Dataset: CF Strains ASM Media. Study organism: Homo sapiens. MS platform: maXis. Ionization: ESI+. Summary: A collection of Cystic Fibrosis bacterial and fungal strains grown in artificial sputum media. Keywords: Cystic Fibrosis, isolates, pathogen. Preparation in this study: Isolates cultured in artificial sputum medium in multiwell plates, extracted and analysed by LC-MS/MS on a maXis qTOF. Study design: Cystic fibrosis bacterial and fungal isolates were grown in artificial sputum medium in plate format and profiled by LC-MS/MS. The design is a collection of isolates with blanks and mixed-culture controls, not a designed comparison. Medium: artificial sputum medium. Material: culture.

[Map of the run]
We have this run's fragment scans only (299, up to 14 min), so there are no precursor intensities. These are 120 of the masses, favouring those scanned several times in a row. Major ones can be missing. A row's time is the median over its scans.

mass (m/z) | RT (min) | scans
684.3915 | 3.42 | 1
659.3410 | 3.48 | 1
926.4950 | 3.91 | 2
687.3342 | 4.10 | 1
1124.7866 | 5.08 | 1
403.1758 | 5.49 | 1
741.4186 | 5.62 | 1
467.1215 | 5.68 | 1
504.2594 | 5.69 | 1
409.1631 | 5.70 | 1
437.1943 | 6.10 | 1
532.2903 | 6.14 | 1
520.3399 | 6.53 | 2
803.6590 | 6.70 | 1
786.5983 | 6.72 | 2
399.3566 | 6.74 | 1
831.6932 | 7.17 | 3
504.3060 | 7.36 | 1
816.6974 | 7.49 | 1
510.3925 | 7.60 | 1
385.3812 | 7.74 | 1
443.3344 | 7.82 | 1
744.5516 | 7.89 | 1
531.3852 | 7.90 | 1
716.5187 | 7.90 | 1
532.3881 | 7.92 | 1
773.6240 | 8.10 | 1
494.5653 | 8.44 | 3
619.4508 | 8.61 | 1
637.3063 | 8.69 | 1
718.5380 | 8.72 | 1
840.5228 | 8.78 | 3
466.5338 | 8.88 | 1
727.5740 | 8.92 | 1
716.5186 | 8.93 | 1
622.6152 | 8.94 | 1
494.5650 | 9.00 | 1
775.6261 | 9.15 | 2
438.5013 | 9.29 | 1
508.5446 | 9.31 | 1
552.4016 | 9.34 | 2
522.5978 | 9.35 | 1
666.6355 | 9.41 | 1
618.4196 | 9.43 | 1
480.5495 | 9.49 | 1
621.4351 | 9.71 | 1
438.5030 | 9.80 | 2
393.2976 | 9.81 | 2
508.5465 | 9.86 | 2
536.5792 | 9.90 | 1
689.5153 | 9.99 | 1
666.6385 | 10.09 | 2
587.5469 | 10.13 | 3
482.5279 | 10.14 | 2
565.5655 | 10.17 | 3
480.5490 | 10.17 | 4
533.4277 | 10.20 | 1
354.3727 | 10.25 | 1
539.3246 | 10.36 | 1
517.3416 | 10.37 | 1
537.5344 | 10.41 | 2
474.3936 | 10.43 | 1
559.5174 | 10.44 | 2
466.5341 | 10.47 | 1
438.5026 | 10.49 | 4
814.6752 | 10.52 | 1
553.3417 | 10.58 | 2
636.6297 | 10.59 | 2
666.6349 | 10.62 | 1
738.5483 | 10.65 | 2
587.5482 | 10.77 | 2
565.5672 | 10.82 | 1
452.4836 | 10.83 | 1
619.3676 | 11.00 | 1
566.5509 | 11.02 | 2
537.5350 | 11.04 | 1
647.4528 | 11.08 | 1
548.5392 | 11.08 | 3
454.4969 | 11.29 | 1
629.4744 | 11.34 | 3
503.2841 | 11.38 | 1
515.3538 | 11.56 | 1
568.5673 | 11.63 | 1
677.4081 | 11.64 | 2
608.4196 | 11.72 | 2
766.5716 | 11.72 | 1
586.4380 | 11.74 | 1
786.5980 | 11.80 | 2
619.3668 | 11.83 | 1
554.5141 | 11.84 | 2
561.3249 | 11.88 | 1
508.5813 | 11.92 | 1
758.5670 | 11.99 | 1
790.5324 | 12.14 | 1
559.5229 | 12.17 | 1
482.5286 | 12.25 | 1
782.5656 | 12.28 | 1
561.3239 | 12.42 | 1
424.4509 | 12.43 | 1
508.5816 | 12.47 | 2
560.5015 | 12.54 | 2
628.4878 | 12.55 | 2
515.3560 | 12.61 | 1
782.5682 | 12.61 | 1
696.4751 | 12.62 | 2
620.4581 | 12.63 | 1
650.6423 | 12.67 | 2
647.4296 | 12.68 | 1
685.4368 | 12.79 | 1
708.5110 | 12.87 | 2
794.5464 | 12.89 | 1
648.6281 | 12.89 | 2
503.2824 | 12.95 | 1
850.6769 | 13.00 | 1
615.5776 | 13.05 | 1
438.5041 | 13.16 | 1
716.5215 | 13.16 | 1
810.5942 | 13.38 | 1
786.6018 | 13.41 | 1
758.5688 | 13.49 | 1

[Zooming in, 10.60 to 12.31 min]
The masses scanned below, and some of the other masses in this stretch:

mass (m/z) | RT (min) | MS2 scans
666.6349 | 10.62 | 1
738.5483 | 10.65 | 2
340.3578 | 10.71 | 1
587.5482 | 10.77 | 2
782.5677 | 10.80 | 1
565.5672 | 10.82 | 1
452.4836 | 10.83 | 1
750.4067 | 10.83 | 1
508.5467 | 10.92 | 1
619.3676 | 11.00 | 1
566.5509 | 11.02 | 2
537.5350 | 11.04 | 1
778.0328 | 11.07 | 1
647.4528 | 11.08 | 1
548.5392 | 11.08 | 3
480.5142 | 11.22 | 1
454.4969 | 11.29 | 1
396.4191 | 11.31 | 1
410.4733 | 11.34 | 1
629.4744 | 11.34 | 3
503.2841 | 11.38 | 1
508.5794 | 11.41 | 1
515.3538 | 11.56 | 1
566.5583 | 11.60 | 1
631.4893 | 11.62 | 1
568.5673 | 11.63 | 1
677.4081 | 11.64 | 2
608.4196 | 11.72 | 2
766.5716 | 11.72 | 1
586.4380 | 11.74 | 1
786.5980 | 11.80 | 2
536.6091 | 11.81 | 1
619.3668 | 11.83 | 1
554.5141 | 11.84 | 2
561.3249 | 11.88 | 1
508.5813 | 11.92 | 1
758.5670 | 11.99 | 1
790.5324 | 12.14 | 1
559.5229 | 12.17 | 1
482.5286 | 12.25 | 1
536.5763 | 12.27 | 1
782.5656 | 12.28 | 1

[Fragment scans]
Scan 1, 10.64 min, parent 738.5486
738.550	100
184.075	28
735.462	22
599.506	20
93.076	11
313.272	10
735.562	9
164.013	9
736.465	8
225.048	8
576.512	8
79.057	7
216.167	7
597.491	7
Not annotated.

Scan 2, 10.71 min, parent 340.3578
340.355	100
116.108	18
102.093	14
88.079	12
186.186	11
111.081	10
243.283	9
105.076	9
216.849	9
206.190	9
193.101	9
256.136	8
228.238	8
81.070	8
C22H46NO+; most likely C22H45NO as [M+H]+. No structure assigned.

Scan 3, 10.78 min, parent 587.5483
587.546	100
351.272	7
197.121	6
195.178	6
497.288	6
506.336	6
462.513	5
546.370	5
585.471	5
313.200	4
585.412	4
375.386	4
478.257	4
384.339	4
Ion formula probably C36H72N2NaO2+. This ion alone may not settle the call.

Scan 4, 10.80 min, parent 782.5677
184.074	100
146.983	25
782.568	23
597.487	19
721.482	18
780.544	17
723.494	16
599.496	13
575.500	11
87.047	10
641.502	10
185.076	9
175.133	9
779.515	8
Ion formula probably C44H81NO8P+. (p = 0.70). Class: Glycerophospholipids.
Peak formulas, by exact mass: 782.568 = C44H81NO8P+ (precursor); 723.494 = C41H72O8P+ (loss of C3H9N); 175.133 = C9H19O3+; 146.983 = C4H4O4P+

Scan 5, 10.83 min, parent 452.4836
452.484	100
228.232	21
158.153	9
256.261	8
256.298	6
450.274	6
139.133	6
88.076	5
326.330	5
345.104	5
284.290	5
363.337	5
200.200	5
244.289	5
Ion formula probably C30H62NO+.

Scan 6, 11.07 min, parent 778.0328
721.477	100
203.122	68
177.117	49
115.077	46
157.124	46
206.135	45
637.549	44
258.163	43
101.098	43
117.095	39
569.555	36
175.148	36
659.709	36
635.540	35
By mass alone: 157.124 C9H17O2+.

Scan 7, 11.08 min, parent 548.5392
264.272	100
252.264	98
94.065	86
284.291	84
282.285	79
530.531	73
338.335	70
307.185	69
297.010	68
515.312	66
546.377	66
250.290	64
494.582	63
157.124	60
Ion formula C36H70NO2+; adduct and structure open. A better scan would help confirm this. Much of the strong signal is not assigned to this ion.

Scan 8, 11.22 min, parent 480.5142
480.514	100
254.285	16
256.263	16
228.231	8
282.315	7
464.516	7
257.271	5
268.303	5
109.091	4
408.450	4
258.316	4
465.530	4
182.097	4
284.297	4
Ion formula probably C32H66NO+.

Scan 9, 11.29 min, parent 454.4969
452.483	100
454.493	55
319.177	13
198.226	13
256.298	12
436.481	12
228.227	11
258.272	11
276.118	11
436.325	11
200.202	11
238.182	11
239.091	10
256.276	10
Ranked ion formulas (unconfirmed): C30H64NO+, score 0.27.

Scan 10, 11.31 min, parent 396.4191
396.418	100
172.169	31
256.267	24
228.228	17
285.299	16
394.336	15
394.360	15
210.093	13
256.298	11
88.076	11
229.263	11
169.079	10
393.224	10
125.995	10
Ion formula probably C26H54NO+. A better scan would help confirm this.

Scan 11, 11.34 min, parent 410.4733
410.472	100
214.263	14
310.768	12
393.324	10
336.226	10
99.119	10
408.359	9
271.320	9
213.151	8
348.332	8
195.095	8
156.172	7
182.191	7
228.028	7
Ion formula probably C28H60N+. A better scan would help confirm this.

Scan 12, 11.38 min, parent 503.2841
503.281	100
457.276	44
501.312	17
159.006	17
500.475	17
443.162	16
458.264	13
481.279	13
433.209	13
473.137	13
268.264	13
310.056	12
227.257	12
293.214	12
Mass differences fit CH3NO to 458.264, CH2O2 to 457.276.

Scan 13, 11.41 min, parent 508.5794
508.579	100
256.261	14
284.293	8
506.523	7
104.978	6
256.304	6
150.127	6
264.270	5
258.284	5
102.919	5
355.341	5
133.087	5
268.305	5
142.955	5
Ion formula probably C35H74N+. A better scan would help confirm this.

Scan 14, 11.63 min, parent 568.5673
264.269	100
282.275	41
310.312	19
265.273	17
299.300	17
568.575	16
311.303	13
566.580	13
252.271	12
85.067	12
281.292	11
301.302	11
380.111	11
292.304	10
Ion formula probably C36H74NO3+. Much of the strong signal is not assigned to this ion.

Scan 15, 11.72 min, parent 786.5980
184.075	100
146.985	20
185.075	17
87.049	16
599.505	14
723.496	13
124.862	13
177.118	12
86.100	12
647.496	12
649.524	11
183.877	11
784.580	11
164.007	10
Ion formula probably C44H85NO8P+. (p = 0.75).
Peak formulas, by exact mass: 649.524 = C43H69O4+; 647.496 = C36H72O7P+; 184.075 = C12H10NO+; 146.985 = C4H4O4P+

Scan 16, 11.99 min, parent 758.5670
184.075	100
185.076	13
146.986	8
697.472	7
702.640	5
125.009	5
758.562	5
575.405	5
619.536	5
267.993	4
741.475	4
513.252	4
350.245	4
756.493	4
C42H81NO8P+; most likely C42H80NO8P as [M+H]+. No structure assigned. (p = 0.84).
Peak formulas, by exact mass: 758.562 = C42H81NO8P+ (precursor); 575.405 = C31H60O7P+

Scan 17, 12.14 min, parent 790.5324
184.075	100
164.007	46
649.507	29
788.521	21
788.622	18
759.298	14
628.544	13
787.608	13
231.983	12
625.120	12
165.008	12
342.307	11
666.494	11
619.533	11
Ion formula probably C45H77NO8P+. A better scan would help confirm this.

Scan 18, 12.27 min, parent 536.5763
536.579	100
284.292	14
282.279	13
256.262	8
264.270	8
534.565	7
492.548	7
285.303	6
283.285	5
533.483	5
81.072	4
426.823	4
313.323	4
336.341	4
Ion formula probably C36H74NO+. A better scan would help confirm this.

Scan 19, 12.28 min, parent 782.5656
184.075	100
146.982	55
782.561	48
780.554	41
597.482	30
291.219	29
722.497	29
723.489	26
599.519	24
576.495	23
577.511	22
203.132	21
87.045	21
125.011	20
Tentatively the lipid PC 36:4 (C44H80NO8P, [M+H]+). (p = 0.58).
Peak formulas, by exact mass: 597.482 = C32H70O7P+; 291.219 = C15H31O5+; 184.075 = C12H10NO+; 87.045 = C4H7O2+

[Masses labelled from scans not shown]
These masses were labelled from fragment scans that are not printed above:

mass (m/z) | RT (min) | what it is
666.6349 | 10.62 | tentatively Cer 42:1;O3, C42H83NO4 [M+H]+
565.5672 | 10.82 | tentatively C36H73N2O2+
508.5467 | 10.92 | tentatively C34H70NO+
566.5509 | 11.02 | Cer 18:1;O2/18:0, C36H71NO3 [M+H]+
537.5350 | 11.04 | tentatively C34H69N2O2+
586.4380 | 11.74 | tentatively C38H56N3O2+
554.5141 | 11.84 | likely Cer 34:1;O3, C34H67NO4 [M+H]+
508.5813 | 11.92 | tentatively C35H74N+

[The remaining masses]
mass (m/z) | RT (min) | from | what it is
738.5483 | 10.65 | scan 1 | unknown
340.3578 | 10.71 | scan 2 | probably C22H45NO [M+H]+
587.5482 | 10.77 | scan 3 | tentatively C36H72N2NaO2+
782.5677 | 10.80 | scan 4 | tentatively C44H81NO8P+
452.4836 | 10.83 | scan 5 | tentatively C30H62NO+
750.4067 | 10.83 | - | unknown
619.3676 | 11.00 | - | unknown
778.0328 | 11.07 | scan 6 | unknown
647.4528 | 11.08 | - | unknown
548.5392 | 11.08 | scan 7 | probably C36H70NO2+ (the spectrum may be mixed)
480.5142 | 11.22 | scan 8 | tentatively C32H66NO+
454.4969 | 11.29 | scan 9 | unknown
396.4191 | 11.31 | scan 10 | tentatively C26H54NO+
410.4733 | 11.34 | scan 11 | tentatively C28H60N+
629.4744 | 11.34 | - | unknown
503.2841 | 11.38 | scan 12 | unknown
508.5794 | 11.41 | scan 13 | tentatively C35H74N+
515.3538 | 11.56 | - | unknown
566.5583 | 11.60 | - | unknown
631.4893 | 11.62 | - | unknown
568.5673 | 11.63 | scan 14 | tentatively C36H74NO3+ (the spectrum may be mixed)
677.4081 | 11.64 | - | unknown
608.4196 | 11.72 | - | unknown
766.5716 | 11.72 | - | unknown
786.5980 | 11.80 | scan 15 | tentatively C44H85NO8P+
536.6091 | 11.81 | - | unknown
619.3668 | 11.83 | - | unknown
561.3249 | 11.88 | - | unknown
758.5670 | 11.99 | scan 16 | probably C42H80NO8P [M+H]+
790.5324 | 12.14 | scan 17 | tentatively C45H77NO8P+
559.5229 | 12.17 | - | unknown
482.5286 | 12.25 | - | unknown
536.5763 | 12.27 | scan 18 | tentatively C36H74NO+
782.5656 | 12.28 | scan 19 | tentatively PC 36:4, C44H80NO8P [M+H]+